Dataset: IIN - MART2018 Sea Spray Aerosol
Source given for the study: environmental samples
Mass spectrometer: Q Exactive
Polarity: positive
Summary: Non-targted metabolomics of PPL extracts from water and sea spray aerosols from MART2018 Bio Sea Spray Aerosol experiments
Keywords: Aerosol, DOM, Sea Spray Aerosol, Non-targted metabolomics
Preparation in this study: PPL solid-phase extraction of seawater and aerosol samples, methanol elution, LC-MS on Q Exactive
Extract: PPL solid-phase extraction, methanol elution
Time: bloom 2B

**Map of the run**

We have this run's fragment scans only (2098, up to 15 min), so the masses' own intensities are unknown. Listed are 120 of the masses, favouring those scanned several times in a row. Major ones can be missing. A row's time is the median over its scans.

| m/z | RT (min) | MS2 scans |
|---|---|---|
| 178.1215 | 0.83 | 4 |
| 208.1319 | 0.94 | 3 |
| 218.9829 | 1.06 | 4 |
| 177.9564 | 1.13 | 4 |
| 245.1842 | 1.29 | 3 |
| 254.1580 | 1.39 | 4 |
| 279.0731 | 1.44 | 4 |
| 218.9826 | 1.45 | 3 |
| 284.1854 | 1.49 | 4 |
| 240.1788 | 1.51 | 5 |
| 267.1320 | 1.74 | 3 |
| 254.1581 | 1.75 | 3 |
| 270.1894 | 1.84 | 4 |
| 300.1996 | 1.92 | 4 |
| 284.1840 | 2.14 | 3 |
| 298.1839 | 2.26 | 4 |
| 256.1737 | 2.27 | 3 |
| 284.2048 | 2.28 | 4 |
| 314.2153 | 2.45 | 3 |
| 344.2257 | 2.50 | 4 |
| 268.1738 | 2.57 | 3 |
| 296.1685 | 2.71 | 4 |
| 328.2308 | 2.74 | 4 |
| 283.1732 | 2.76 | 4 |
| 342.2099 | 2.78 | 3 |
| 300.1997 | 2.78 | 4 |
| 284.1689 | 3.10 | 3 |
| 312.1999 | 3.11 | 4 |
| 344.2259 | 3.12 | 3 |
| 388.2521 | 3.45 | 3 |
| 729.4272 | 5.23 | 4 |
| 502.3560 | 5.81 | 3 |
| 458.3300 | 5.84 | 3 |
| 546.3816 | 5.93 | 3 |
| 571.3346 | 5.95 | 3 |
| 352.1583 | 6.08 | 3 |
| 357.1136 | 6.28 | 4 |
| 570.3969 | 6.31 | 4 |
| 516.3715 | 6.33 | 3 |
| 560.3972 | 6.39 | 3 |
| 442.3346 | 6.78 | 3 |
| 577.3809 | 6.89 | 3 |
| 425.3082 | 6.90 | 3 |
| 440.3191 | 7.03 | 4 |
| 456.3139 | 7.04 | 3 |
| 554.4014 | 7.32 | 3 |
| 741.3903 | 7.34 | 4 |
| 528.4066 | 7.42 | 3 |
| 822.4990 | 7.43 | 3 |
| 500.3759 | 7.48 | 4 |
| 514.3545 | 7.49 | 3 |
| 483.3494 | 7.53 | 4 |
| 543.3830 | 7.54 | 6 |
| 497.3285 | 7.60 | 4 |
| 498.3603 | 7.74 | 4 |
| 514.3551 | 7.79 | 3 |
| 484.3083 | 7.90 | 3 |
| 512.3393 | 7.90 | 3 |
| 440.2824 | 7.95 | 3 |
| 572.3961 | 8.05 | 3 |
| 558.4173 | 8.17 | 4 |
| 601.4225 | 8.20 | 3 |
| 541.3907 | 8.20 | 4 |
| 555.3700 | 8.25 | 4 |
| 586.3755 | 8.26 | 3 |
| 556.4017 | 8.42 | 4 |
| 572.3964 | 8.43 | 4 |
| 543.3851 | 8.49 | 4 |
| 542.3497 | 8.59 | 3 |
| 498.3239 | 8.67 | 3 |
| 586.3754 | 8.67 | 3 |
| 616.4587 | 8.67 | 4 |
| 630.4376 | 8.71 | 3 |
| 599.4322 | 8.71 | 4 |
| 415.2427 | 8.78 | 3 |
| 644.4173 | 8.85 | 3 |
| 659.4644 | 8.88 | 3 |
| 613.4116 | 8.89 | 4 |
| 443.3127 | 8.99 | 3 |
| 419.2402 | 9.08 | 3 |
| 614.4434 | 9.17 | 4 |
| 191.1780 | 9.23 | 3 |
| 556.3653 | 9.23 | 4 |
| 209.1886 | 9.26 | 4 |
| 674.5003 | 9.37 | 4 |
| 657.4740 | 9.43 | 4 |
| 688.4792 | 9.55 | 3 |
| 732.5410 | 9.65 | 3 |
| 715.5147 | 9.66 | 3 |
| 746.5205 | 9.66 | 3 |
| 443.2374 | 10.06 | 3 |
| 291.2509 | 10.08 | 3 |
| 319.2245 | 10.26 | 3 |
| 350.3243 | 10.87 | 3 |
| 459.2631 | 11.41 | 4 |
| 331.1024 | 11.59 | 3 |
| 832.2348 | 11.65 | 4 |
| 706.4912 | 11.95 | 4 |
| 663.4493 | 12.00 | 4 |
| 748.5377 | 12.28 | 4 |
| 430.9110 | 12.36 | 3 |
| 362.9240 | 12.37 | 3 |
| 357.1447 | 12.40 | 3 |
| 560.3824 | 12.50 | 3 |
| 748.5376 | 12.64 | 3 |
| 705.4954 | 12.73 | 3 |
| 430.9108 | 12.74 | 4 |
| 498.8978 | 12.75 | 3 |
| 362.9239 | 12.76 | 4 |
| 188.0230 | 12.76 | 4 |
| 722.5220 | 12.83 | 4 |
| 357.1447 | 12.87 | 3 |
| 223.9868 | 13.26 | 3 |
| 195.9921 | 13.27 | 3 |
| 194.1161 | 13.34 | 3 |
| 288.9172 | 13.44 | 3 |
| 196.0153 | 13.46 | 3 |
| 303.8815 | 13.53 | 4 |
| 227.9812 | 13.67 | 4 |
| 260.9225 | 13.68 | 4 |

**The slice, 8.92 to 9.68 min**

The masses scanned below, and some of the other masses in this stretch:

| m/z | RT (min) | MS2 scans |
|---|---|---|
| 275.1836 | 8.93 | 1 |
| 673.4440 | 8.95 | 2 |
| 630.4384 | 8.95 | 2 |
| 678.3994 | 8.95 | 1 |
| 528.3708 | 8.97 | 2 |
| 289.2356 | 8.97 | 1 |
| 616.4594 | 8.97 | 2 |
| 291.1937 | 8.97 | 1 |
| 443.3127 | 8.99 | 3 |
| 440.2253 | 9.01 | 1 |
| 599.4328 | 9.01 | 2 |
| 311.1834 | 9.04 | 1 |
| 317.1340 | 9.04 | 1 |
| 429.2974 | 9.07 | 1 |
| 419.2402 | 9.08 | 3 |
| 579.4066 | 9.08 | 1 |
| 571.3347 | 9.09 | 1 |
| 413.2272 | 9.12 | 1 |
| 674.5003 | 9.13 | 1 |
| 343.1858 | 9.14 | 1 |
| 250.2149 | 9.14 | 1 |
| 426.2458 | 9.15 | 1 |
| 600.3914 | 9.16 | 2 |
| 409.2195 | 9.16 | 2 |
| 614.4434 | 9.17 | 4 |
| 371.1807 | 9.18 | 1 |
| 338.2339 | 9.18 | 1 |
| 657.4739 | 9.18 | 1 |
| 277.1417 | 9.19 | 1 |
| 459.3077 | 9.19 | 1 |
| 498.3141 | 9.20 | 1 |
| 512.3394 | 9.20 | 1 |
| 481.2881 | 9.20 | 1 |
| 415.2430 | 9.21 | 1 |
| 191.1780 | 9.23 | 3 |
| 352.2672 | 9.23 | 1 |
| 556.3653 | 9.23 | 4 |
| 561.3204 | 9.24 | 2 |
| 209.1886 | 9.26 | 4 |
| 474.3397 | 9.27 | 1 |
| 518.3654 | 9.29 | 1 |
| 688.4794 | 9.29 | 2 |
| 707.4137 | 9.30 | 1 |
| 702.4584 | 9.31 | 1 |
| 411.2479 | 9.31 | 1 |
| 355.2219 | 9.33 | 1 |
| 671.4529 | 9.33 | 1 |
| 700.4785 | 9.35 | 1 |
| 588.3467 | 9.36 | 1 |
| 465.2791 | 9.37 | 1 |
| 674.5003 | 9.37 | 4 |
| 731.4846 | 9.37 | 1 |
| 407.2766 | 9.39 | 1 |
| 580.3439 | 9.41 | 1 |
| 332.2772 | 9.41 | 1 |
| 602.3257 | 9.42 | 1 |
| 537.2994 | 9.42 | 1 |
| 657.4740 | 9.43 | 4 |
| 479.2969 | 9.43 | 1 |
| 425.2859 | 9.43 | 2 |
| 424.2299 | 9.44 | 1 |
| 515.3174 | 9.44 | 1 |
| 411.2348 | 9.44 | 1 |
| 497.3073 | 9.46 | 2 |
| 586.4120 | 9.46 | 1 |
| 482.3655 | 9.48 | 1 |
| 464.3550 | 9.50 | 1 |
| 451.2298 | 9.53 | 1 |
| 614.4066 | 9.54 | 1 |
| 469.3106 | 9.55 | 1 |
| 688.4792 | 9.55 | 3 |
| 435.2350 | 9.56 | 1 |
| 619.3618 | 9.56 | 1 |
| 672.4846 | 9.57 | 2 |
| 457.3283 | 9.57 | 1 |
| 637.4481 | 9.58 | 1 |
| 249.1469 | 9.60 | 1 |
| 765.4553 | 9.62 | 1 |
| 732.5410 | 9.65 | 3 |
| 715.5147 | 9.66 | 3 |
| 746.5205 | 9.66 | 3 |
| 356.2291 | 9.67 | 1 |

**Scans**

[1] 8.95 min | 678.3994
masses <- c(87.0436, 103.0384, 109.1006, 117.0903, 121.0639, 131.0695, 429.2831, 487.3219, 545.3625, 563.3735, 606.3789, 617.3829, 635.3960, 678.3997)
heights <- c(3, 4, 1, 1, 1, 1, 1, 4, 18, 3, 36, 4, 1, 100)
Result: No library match. No confident formula. By mass alone: 103.0384 C4H7O3+, 87.0436 C4H7O2+.

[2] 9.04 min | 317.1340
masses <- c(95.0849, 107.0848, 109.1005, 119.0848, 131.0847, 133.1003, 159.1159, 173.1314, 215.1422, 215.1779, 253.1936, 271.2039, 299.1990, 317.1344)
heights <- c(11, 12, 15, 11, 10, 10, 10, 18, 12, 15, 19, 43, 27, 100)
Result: Ion formula probably C16H22NaO5+.
Annotated peaks: 317.1344 precursor | 215.1422 C15H19O+ | 173.1314 C13H17+ | 159.1159 C12H15+ | 133.1003 C10H13+ | 131.0847 C10H11+ | 119.0848 C9H11+ | 109.1005 C8H13+ | 107.0848 C8H11+ | 95.0849 C7H11+

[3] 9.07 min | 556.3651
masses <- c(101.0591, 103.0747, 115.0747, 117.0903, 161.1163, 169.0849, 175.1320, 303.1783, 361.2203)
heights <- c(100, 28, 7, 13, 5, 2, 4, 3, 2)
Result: Ion formula probably C26H54NO11+. This spectrum alone may not be enough to confirm it.
Annotated peaks: 161.1163 C8H17O3+ | 117.0903 C6H13O2+ | 115.0747 C6H11O2+ | 103.0747 C5H11O2+ | 101.0591 C5H9O2+

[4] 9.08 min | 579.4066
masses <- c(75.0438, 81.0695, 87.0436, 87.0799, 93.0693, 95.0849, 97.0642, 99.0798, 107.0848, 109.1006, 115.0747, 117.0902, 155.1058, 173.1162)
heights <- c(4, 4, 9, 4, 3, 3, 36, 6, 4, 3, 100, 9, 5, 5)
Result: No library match. Tentative formulas, best first: C30H59O10+, score 0.73. The first would be C30H58O10 as [M+H]+. Assuming C30H59O10+: assigned product ions: 173.1162 C9H17O3+, 155.1058 C9H15O2+, 117.0902 C6H13O2+, 115.0747 C6H11O2+, 99.0798 C6H11O+, 97.0642 C6H9O+, 87.0436 C4H7O2+, 81.0695 C6H9+, 75.0438 C3H7O2+.

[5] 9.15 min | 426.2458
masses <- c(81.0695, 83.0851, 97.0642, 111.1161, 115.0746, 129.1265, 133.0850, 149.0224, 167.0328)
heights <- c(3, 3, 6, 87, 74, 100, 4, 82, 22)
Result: Likely formula C22H32O7 ([M+NH4]+, ion C22H36NO7+).
Annotated peaks: 167.0328 C8H7O4+ | 149.0224 C8H5O3+ | 129.1265 C8H17O+ | 115.0746 C6H11O2+ | 111.1161 C8H15+ | 97.0642 C6H9O+

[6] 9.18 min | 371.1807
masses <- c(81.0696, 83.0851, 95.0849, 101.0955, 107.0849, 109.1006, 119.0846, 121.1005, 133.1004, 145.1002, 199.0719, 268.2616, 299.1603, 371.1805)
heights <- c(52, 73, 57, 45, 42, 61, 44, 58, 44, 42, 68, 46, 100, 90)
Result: Likely formula C20H28O5 ([M+Na]+, ion C20H28NaO5+).
Annotated peaks: 371.1805 precursor | 299.1603 C17H24NaO3+ (loss of C3H4O2) | 199.0719 C11H12NaO2+ | 145.1002 C11H13+ | 133.1004 C10H13+ | 121.1005 C9H13+ | 119.0846 C9H11+ | 109.1006 C8H13+ | 107.0849 C8H11+ | 101.0955 C6H13O+ | 95.0849 C7H11+ | 83.0851 C6H11+ | 81.0696 C6H9+

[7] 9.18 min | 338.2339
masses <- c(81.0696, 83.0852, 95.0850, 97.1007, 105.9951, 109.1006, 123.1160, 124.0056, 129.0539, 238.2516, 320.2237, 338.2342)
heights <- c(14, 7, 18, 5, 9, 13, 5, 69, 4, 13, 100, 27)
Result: Likely formula C16H35NO4S ([M+H]+, ion C16H36NO4S+). Likely class: Organic sulfonic acids and derivatives.
Possible structures for C16H35NO4S [M+H]+ (probability): CCCCCCCCCCCCCC(O)C(N)CS(=O)(=O)O (in silico) 0.14 | CCCCCCCCCCCCC(O)CC(N)CS(=O)(=O)O (in silico) 0.04 | other 0.82
Annotated peaks: 338.2342 precursor | 320.2237 C16H34NO3S+ (loss of H2O) | 238.2516 C16H32N+ | 129.0539 C6H9O3+ | 124.0056 C2H6NO3S+ | 123.1160 C9H15+ | 109.1006 C8H13+ | 105.9951 C2H4NO2S+ | 97.1007 C7H13+ | 95.0850 C7H11+ | 83.0852 C6H11+ | 81.0696 C6H9+

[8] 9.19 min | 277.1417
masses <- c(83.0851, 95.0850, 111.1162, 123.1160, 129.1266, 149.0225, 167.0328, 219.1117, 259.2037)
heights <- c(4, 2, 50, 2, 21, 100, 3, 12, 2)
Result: The ion is C16H21O4+.
Possible structures for C16H22O5 [M+H-H2O]+ (probability): Mono(2-ethyl-5-hydroxyhexyl)phthalate, CCC(CCC(C)O)COC(=O)c1ccccc1C(=O)O 0.18 | other 0.82
Annotated peaks: 149.0225 C8H5O3+ | 129.1266 C8H17O+ | 111.1162 C8H15+ | 83.0851 C6H11+

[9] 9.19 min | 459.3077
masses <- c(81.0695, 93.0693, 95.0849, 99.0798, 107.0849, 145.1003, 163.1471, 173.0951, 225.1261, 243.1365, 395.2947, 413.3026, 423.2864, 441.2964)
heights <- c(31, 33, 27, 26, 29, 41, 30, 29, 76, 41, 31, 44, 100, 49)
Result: The ion is C28H43O5+.
Annotated peaks: 441.2964 C28H41O4+ (loss of H2O) | 423.2864 C28H39O3+ (loss of 2 H2O) | 413.3026 C27H41O3+ (loss of CH2O2) | 243.1365 C16H19O2+ | 225.1261 C16H17O+ | 173.0951 C12H13O+ | 163.1471 C12H19+ | 145.1003 C11H13+ | 107.0849 C8H11+ | 99.0798 C6H11O+ | 95.0849 C7H11+ | 93.0693 C7H9+ | 81.0695 C6H9+

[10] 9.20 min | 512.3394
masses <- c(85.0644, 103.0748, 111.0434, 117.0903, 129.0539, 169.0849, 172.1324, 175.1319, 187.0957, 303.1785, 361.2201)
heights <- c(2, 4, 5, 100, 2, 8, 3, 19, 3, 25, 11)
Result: Likely formula C24H46O10 ([M+NH4]+, ion C24H50NO10+).
Annotated peaks: 175.1319 C9H19O3+ | 169.0849 C9H13O3+ | 117.0903 C6H13O2+ | 111.0434 C6H7O2+

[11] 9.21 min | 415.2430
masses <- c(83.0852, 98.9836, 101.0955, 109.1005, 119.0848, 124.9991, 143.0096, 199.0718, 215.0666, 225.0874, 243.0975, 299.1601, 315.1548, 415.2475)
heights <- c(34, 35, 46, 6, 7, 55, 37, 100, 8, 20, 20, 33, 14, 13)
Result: [M+H]+ of C18H39O8P; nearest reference O(CCOCCC(C)O)P(=O)(OCCOCCCC)OCCOCCCC, or a close isomer.
Annotated peaks: 415.2475 precursor | 315.1548 C12H28O7P+ | 299.1601 C12H28O6P+ | 243.0975 C8H20O6P+ | 225.0874 C8H18O5P+ | 215.0666 C6H16O6P+ | 199.0718 C6H16O5P+ | 143.0096 C2H8O5P+ | 124.9991 C2H6O4P+ | 101.0955 C6H13O+ | 98.9836 H4O4P+ | 83.0852 C6H11+

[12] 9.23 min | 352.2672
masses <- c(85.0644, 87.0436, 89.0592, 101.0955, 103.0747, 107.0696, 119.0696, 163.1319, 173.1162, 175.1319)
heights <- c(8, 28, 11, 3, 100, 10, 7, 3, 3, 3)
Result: Likely formula C17H34O6 ([M+NH4]+, ion C17H38NO6+).
Annotated peaks: 119.0696 C5H11O3+ | 107.0696 C4H11O3+ | 103.0747 C5H11O2+ | 89.0592 C4H9O2+ | 87.0436 C4H7O2+ | 85.0644 C5H9O+

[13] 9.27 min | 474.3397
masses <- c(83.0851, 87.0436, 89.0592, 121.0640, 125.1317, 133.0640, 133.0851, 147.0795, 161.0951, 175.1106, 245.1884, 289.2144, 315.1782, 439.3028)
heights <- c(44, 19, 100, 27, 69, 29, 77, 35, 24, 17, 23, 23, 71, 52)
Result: Likely formula C25H44O7 ([M+NH4]+, ion C25H48NO7+). Likely class: Benzene and substituted derivatives.
Annotated peaks: 439.3028 C25H43O6+ (loss of H2O + NH3) | 315.1782 C16H27O6+ | 245.1884 C17H25O+ | 175.1106 C12H15O+ | 161.0951 C11H13O+ | 147.0795 C10H11O+ | 133.0640 C9H9O+ | 125.1317 C9H17+ | 121.0640 C8H9O+ | 87.0436 C4H7O2+ | 83.0851 C6H11+

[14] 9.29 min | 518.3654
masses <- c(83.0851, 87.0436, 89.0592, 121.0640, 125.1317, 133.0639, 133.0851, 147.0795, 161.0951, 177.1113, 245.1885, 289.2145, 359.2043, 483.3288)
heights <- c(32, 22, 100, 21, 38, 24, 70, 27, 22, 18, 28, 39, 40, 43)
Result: Likely formula C27H48O8 ([M+NH4]+, ion C27H52NO8+).
Annotated peaks: 483.3288 C27H47O7+ (loss of H2O + NH3) | 359.2043 C18H31O7+ | 245.1885 C17H25O+ | 161.0951 C11H13O+ | 147.0795 C10H11O+ | 133.0639 C9H9O+ | 125.1317 C9H17+ | 121.0640 C8H9O+ | 87.0436 C4H7O2+ | 83.0851 C6H11+

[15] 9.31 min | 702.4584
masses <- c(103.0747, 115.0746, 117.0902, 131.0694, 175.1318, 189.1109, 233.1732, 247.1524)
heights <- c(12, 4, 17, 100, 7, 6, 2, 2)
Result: Likely formula C33H64O14 ([M+NH4]+, ion C33H68NO14+). Likely class: Carboxylic acids and derivatives.
Annotated peaks: 189.1109 C9H17O4+ | 175.1318 C9H19O3+ | 131.0694 C6H11O3+ | 117.0902 C6H13O2+ | 115.0746 C6H11O2+ | 103.0747 C5H11O2+

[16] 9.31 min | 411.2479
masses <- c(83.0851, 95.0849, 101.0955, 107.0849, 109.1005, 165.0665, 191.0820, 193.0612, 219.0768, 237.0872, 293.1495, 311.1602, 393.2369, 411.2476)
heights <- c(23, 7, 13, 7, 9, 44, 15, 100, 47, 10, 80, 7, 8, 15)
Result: Ion formula probably C24H36NaO4+. This spectrum alone may not be enough to confirm it.
Possible structures for C24H36O4 [M+Na]+ (probability): 3,12-Diketocholanic acid, CC(CCC(=O)O)C1CCC2C3CCC4CC(=O)CCC4(C)C3CC(=O)C12C 0.29 | CC(C=CC(=O)O)C1CCC2C3C(=O)CC4CC(O)CCC4(C)C3CCC12C 0.03 | other 0.68
Annotated peaks: 411.2476 precursor | 393.2369 C24H34NaO3+ (loss of H2O) | 311.1602 C18H24NaO3+ | 293.1495 C18H22NaO2+ | 237.0872 C14H14NaO2+ | 193.0612 C12H10NaO+ | 109.1005 C8H13+ | 107.0849 C8H11+ | 101.0955 C6H13O+ | 95.0849 C7H11+ | 83.0851 C6H11+

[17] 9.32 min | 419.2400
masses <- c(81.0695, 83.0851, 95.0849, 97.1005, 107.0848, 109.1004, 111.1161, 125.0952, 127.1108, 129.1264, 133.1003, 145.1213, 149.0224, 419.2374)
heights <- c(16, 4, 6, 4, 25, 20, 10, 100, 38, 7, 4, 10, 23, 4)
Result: Ion formula probably C24H35O6+.
Annotated peaks: 419.2374 precursor | 149.0224 C8H5O3+ | 145.1213 C8H17O2+ | 133.1003 C10H13+ | 129.1264 C8H17O+ | 127.1108 C8H15O+ | 125.0952 C8H13O+ | 111.1161 C8H15+ | 109.1004 C8H13+ | 107.0848 C8H11+ | 97.1005 C7H13+ | 95.0849 C7H11+ | 83.0851 C6H11+ | 81.0695 C6H9+

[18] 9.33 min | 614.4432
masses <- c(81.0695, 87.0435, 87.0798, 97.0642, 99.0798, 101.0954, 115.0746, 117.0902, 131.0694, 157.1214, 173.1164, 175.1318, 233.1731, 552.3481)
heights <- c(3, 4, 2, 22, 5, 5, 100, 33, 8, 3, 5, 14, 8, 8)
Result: Likely formula C30H60O11 ([M+NH4]+, ion C30H64NO11+). Likely class: Organooxygen compounds.
Possible structures for C30H60O11 [M+NH4]+ (probability): CC(O)COC(C)COC(C)COC(C)COC(C)COC(C)COC(C)COC(C)COC(C)COCC1CO1 (in silico) 0.14 | CC(CO)OCC(C)OCC(C)OCC(C)OCC(C)OCC(C)OCC(C)OCC(C)OCC(C)OCC1CO1 (in silico) 0.03 | other 0.83
Annotated peaks: 233.1731 C12H25O4+ | 175.1318 C9H19O3+ | 173.1164 C9H17O3+ | 131.0694 C6H11O3+ | 117.0902 C6H13O2+ | 115.0746 C6H11O2+ | 101.0954 C6H13O+ | 99.0798 C6H11O+ | 97.0642 C6H9O+ | 87.0435 C4H7O2+

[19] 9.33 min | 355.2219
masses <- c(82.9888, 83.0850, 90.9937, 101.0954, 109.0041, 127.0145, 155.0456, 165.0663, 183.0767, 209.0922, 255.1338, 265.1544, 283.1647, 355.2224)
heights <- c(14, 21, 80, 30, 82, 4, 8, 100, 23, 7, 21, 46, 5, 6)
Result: Likely formula C16H35O6P ([M+H]+, ion C16H36O6P+).
Possible structures for C16H35O6P [M+H]+ (probability): CCCCOCCOP(OCCOCC)OCCOCCCC (in silico) 0.10 | other 0.90
Annotated peaks: 355.2224 precursor | 283.1647 C12H28O5P+ (loss of C4H8O) | 265.1544 C12H26O4P+ (loss of C4H10O2) | 255.1338 C10H24O5P+ | 209.0922 C8H18O4P+ | 183.0767 C6H16O4P+ | 165.0663 C6H14O3P+ | 155.0456 C4H12O4P+ | 109.0041 C2H6O3P+ | 101.0954 C6H13O+ | 83.0850 C6H11+ | 82.9888 H4O3P+

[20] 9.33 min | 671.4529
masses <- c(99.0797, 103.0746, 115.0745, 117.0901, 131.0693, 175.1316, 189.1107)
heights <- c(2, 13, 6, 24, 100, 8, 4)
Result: The ion is C33H67O13+. This ion alone may not settle the call.
Annotated peaks: 175.1316 C9H19O3+ | 131.0693 C6H11O3+ | 117.0901 C6H13O2+ | 115.0745 C6H11O2+ | 103.0746 C5H11O2+

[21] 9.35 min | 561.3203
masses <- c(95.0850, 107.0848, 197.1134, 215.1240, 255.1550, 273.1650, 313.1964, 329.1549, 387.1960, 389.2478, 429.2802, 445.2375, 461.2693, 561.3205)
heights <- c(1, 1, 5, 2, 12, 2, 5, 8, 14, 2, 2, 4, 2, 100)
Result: Likely formula C26H50O11 ([M+Na]+, ion C26H50NaO11+). This ion alone may not settle the call.
Annotated peaks: 561.3205 precursor | 461.2693 C21H42NaO9+ | 445.2375 C20H38NaO9+ | 429.2802 C21H42NaO7+ | 389.2478 C18H38NaO7+ | 387.1960 C17H32NaO8+ | 329.1549 C14H26NaO7+ | 313.1964 C15H30NaO5+ | 273.1650 C12H26NaO5+ | 255.1550 C12H24NaO4+ | 215.1240 C9H20NaO4+ | 197.1134 C9H18NaO3+ | 107.0848 C8H11+ | 95.0850 C7H11+

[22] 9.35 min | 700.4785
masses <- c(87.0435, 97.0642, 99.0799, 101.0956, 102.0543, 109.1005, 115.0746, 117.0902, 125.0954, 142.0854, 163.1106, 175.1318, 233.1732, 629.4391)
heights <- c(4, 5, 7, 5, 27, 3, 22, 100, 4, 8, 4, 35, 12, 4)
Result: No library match. Tentative formulas, best first: C38H70NO8S+, score 0.20. By mass alone: 142.0854 C7H12NO2+, 117.0902 C6H13O2+, 115.0746 C6H11O2+, 102.0543 C4H8NO2+, 101.0956 C6H13O+, 99.0799 C6H11O+.

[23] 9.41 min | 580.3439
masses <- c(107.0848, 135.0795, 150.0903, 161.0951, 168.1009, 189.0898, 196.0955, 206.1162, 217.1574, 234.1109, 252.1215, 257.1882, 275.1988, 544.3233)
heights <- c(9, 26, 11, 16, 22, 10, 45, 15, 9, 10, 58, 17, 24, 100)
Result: The ion is C31H50NO9+.
Annotated peaks: 544.3233 C31H46NO7+ (loss of 2 H2O) | 275.1988 C18H27O2+ | 257.1882 C18H25O+ | 252.1215 C13H18NO4+ | 234.1109 C13H16NO3+ | 217.1574 C15H21O+ | 206.1162 C12H16NO2+ | 196.0955 C10H14NO3+ | 189.0898 C12H13O2+ | 168.1009 C9H14NO2+ | 161.0951 C11H13O+ | 150.0903 C9H12NO+ | 135.0795 C9H11O+ | 107.0848 C8H11+

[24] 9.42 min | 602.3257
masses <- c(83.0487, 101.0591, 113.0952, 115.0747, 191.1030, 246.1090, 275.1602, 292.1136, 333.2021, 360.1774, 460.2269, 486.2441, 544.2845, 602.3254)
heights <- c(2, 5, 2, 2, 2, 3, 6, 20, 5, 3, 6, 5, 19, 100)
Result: Likely formula C31H49NO9 ([M+Na]+, ion C31H49NNaO9+).
Annotated peaks: 602.3254 precursor | 544.2845 C28H43NNaO8+ (loss of C3H6O) | 486.2441 C25H37NNaO7+ | 460.2269 C23H35NNaO7+ | 360.1774 C20H26NO5+ | 333.2021 C18H30NaO4+ | 292.1136 C13H19NNaO5+ | 275.1602 C15H24NaO3+ | 246.1090 C12H17NNaO3+ | 191.1030 C10H16NaO2+ | 115.0747 C6H11O2+ | 113.0952 C7H13O+ | 101.0591 C5H9O2+ | 83.0487 C5H7O+

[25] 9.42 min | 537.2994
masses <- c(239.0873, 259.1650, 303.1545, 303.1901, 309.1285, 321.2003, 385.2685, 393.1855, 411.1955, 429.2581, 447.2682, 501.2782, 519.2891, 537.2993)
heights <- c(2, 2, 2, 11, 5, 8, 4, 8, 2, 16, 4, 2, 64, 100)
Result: Likely formula C27H46O9 ([M+Na]+, ion C27H46NaO9+).
Annotated peaks: 537.2993 precursor | 519.2891 C27H44NaO8+ (loss of H2O) | 447.2682 C24H40NaO6+ (loss of C3H6O3) | 429.2581 C24H38NaO5+ | 393.1855 C19H30NaO7+ | 385.2685 C23H38NaO3+ | 309.1285 C14H22NaO6+ | 303.1901 C17H28NaO3+

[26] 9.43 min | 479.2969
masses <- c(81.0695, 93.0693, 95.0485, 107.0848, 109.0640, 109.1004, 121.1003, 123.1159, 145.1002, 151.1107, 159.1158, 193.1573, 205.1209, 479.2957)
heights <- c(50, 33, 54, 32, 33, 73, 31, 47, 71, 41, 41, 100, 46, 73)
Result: The ion is C27H43O7+.
Annotated peaks: 479.2957 precursor | 205.1209 C13H17O2+ | 193.1573 C13H21O+ | 159.1158 C12H15+ | 151.1107 C10H15O+ | 145.1002 C11H13+ | 123.1159 C9H15+ | 121.1003 C9H13+ | 109.1004 C8H13+ | 109.0640 C7H9O+ | 107.0848 C8H11+ | 95.0485 C6H7O+ | 93.0693 C7H9+ | 81.0695 C6H9+

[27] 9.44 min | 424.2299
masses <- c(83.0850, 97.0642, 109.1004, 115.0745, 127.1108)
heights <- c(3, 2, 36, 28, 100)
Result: Ion formula probably C22H34NO7+.
Annotated peaks: 127.1108 C8H15O+ | 115.0745 C6H11O2+ | 109.1004 C8H13+

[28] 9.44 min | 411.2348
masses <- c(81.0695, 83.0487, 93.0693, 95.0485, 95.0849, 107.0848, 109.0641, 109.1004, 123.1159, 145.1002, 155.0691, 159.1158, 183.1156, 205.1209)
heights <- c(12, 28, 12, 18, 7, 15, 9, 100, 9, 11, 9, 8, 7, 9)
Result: Likely formula C22H34O7 ([M+H]+, ion C22H35O7+).
Possible structures for C22H34O7 [M+H]+ (probability): Forskolin, C=CC1(C)CC(=O)C2(O)C(C)(O1)C(OC(C)=O)C(O)C1C(C)(C)CCC(O)C12C 0.09 | Isoforskolin, C=CC1(C)CC(=O)C2(O)C(C)(O1)C(O)C(OC(C)=O)C1C(C)(C)CCC(O)C12C 0.06 | 15-epi-Leosibirone B, (rel)-, CC(=O)OC1CCC2(C)C(C(=O)C(O)C(C)C23CCC2(COC(O)C2)O3)C1(C)C 0.03 | other 0.82
Annotated peaks: 205.1209 C13H17O2+ | 183.1156 C14H15+ | 159.1158 C12H15+ | 155.0691 C8H11O3+ | 145.1002 C11H13+ | 123.1159 C9H15+ | 109.1004 C8H13+ | 109.0641 C7H9O+ | 107.0848 C8H11+ | 95.0849 C7H11+ | 95.0485 C6H7O+ | 93.0693 C7H9+ | 83.0487 C5H7O+ | 81.0695 C6H9+

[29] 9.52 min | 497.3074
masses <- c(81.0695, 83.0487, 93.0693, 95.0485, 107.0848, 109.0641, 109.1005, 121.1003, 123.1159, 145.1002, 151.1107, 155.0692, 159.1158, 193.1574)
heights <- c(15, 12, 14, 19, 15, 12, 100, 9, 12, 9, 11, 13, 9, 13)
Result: Likely formula C27H44O8 ([M+H]+, ion C27H45O8+).
Annotated peaks: 193.1574 C13H21O+ | 159.1158 C12H15+ | 155.0692 C8H11O3+ | 151.1107 C10H15O+ | 145.1002 C11H13+ | 123.1159 C9H15+ | 121.1003 C9H13+ | 109.1005 C8H13+ | 109.0641 C7H9O+ | 107.0848 C8H11+ | 95.0485 C6H7O+ | 93.0693 C7H9+ | 83.0487 C5H7O+ | 81.0695 C6H9+

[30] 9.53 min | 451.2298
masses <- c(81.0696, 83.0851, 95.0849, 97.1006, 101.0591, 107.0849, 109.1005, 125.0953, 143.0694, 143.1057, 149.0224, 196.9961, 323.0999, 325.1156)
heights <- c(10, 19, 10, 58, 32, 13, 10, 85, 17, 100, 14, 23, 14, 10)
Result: Likely formula C24H34O8 ([M+H]+, ion C24H35O8+).
Annotated peaks: 149.0224 C8H5O3+ | 143.1057 C8H15O2+ | 143.0694 C7H11O3+ | 125.0953 C8H13O+ | 109.1005 C8H13+ | 107.0849 C8H11+ | 101.0591 C5H9O2+ | 97.1006 C7H13+ | 95.0849 C7H11+ | 83.0851 C6H11+ | 81.0696 C6H9+

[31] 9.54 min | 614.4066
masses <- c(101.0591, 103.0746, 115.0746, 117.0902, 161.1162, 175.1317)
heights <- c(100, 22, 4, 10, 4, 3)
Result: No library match. Tentative formulas, best first: C29H60NO12+, score 0.57. The first would be C29H56O12 as [M+NH4]+. Assuming C29H60NO12+: fragments: 117.0902 C6H13O2+, 115.0746 C6H11O2+, 103.0746 C5H11O2+, 101.0591 C5H9O2+.

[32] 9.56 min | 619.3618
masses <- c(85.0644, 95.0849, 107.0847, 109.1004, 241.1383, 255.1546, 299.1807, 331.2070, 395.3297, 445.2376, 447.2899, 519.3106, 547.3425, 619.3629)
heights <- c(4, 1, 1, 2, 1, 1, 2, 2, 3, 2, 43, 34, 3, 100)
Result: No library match. No confident formula. By mass alone: 85.0644 C5H9O+.

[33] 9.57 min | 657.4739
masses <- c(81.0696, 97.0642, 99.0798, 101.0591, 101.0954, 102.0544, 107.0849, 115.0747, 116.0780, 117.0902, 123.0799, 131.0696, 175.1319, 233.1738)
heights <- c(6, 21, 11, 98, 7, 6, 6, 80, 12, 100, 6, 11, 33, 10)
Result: [M+H]+ of C33H68O12, probably PPG (11), CC(O)COC(C)COC(C)COC(C)COC(C)COC(C)COC(C)COC(C)COC(C)COC(C)COC(C)CO. Likely class: Organooxygen compounds.
Possible structures for C33H68O12 [M+H]+ (probability): PPG (11), CC(O)COC(C)COC(C)COC(C)COC(C)COC(C)COC(C)COC(C)COC(C)COC(C)COC(C)CO 0.83 | other 0.17
Annotated peaks: 233.1738 C12H25O4+ | 175.1319 C9H19O3+ | 131.0696 C6H11O3+ | 123.0799 C8H11O+ | 117.0902 C6H13O2+ | 115.0747 C6H11O2+ | 107.0849 C8H11+ | 101.0954 C6H13O+ | 101.0591 C5H9O2+ | 99.0798 C6H11O+ | 97.0642 C6H9O+ | 81.0696 C6H9+

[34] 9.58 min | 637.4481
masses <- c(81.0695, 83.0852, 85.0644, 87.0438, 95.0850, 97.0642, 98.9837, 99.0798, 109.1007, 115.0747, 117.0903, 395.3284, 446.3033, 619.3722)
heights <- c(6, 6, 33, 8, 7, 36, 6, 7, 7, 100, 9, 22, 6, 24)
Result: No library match. No confident formula. By mass alone: 117.0903 C6H13O2+, 115.0747 C6H11O2+, 109.1007 C8H13+, 99.0798 C6H11O+, 97.0642 C6H9O+, 95.0850 C7H11+, 87.0438 C4H7O2+, 85.0644 C5H9O+, 83.0852 C6H11+, 81.0695 C6H9+.

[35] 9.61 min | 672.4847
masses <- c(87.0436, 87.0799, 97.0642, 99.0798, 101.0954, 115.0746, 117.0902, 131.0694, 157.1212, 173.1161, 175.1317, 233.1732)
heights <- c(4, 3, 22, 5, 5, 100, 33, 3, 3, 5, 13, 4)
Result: Likely formula C33H66O12 ([M+NH4]+, ion C33H70NO12+).
Possible structures for C33H66O12 [M+NH4]+ (probability): CC(O)COC(C)COC(C)COC(C)COC(C)COC(C)COC(C)COC(C)COC(C)COC(C)COCC1CO1 (in silico) 0.13 | other 0.87
Annotated peaks: 233.1732 C12H25O4+ | 175.1317 C9H19O3+ | 173.1161 C9H17O3+ | 117.0902 C6H13O2+ | 115.0746 C6H11O2+ | 101.0954 C6H13O+ | 99.0798 C6H11O+ | 97.0642 C6H9O+ | 87.0436 C4H7O2+

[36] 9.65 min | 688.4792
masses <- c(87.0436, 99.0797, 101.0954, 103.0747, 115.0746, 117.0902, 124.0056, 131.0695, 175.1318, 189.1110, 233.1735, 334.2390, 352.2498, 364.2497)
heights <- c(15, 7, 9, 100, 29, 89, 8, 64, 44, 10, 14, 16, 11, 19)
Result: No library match. No confident formula. By mass alone: 131.0695 C6H11O3+, 117.0902 C6H13O2+, 115.0746 C6H11O2+, 103.0747 C5H11O2+, 101.0954 C6H13O+, 99.0797 C6H11O+, 87.0436 C4H7O2+.

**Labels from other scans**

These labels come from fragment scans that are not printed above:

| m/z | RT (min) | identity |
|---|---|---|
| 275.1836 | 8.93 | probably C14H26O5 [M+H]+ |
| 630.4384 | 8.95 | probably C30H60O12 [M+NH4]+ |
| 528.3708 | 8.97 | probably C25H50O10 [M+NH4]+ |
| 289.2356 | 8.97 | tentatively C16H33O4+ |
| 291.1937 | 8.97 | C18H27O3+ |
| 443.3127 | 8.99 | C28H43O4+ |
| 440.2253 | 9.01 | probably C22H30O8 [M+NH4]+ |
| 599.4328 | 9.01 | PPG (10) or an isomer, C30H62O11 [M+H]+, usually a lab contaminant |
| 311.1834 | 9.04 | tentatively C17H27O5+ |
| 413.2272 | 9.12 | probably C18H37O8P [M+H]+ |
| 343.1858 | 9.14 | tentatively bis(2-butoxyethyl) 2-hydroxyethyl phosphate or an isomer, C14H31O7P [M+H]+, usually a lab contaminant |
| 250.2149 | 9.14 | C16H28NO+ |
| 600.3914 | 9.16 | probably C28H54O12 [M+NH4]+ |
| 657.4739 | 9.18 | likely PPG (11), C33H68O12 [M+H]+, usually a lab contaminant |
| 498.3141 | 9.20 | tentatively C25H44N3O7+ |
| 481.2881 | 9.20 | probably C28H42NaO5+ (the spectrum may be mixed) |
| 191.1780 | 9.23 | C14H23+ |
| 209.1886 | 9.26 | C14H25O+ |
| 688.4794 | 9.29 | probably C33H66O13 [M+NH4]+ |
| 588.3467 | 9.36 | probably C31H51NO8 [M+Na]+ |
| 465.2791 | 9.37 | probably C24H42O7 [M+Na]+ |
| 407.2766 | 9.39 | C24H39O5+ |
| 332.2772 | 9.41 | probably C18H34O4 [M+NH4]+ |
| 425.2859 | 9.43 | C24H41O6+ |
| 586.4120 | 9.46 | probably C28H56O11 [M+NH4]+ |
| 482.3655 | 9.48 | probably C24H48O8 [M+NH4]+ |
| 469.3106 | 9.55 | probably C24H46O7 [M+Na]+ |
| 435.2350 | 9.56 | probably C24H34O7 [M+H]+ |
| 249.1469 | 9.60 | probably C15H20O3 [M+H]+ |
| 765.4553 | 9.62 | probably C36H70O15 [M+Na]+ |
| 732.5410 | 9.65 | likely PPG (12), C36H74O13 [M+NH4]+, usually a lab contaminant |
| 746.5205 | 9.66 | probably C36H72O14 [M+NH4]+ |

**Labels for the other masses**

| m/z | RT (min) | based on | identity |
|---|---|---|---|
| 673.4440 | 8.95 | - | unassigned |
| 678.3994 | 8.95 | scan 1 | unassigned |
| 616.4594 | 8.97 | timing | probably [M+NH4]+ of the molecule that gives 599.4328 (PPG (10) or an isomer), usually a lab contaminant |
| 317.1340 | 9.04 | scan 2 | tentatively C16H22NaO5+ |
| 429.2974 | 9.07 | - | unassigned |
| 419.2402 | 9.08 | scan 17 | tentatively C24H35O6+ |
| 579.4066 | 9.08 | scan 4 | unassigned |
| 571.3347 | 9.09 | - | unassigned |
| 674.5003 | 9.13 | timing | probably [M+NH4]+ of the molecule that gives 657.4739 (likely PPG (11)), usually a lab contaminant |
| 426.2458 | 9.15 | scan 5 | probably C22H32O7 [M+NH4]+ |
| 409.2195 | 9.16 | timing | probably [M+H]+ of the molecule that gives 426.2458 (C22H32O7) |
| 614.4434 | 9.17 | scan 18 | probably C30H60O11 [M+NH4]+ |
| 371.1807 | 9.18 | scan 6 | probably C20H28O5 [M+Na]+ |
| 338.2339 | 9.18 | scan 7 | probably C16H35NO4S [M+H]+ |
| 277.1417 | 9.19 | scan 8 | C16H21O4+ |
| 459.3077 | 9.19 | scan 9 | C28H43O5+ |
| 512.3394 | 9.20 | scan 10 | probably C24H46O10 [M+NH4]+ |
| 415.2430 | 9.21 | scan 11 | tentatively CCCCOCCOP(=O)(OCCOCCCC)OCCOCCC(C)O or an isomer, C18H39O8P [M+H]+, usually a lab contaminant |
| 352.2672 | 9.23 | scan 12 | probably C17H34O6 [M+NH4]+ |
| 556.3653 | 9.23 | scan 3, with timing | probably [M+NH4]+ of the molecule that gives 561.3204 (C26H50O11) |
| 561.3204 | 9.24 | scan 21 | probably C26H50O11 [M+Na]+ |
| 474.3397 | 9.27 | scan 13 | probably C25H44O7 [M+NH4]+ |
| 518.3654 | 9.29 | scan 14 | probably C27H48O8 [M+NH4]+ |
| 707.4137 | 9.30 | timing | probably [M+Na]+ of the molecule that gives 702.4584 (C33H64O14) |
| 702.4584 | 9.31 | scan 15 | probably C33H64O14 [M+NH4]+ |
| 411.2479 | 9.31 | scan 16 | tentatively C24H36NaO4+ |
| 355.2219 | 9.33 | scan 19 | probably C16H35O6P [M+H]+ |
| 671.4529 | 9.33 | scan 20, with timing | probably [M+H]+ of the molecule that gives 688.4794 (C33H66O13) |
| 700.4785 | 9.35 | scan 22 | unassigned |
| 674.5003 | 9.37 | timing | probably [M+NH4]+ of the molecule that gives 657.4740 (likely PPG (11)), usually a lab contaminant |
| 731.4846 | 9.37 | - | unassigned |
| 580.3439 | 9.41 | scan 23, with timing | probably [M+H]+ of the molecule that gives 602.3257 (C31H49NO9) |
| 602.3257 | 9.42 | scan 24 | probably C31H49NO9 [M+Na]+ |
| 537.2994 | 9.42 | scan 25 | probably C27H46O9 [M+Na]+ |
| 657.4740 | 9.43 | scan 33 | likely PPG (11), C33H68O12 [M+H]+, usually a lab contaminant |
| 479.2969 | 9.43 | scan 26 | C27H43O7+ |
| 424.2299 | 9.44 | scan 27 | tentatively C22H34NO7+ |
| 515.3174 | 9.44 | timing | probably [M+H]+ of the molecule that gives 537.2994 (C27H46O9) |
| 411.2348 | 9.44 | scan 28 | probably C22H34O7 [M+H]+ |
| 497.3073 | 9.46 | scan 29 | probably C27H44O8 [M+H]+ |
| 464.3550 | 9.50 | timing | probably [M+NH4]+ of the molecule that gives 469.3106 (C24H46O7) |
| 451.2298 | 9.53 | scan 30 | probably C24H34O8 [M+H]+ |
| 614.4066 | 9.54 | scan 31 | unassigned |
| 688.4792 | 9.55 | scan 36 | unassigned |
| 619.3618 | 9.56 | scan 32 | unassigned |
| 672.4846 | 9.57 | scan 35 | probably C33H66O12 [M+NH4]+ |
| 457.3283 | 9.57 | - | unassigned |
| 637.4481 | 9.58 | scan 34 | unassigned |
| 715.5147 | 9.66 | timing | probably [M+H]+ of the molecule that gives 732.5410 (likely PPG (12)), usually a lab contaminant |
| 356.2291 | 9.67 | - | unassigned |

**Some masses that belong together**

- At 9.01 min, 2 masses probably come from one molecule, PPG (10) or an isomer (C30H62O11), usually a lab contaminant: 599.4328 [M+H]+ and 616.4594 [M+NH4]+.
- At 9.15 min, 2 masses probably come from one molecule, C22H32O7: 426.2458 [M+NH4]+ and 409.2195 [M+H]+.
- At 9.18 min, 2 masses probably come from one molecule, likely PPG (11) (C33H68O12), usually a lab contaminant: 657.4739 [M+H]+ and 674.5003 [M+NH4]+.
- At 9.24 min, 2 masses probably come from one molecule, C26H50O11: 561.3204 [M+Na]+ and 556.3653 [M+NH4]+.
- At 9.29 min, 2 masses probably come from one molecule, C33H66O13: 688.4794 [M+NH4]+ and 671.4529 [M+H]+.
- At 9.31 min, 2 masses probably come from one molecule, C33H64O14: 702.4584 [M+NH4]+ and 707.4137 [M+Na]+.
- At 9.42 min, 2 masses probably come from one molecule, C31H49NO9: 602.3257 [M+Na]+ and 580.3439 [M+H]+.
- At 9.42 min, 2 masses probably come from one molecule, C27H46O9: 537.2994 [M+Na]+ and 515.3174 [M+H]+.
- At 9.43 min, 2 masses probably come from one molecule, likely PPG (11) (C33H68O12), usually a lab contaminant: 657.4740 [M+H]+ and 674.5003 [M+NH4]+.
- At 9.55 min, 2 masses probably come from one molecule, C24H46O7: 469.3106 [M+Na]+ and 464.3550 [M+NH4]+.
- At 9.65 min, 2 masses probably come from one molecule, likely PPG (12) (C36H74O13), usually a lab contaminant: 732.5410 [M+NH4]+ and 715.5147 [M+H]+.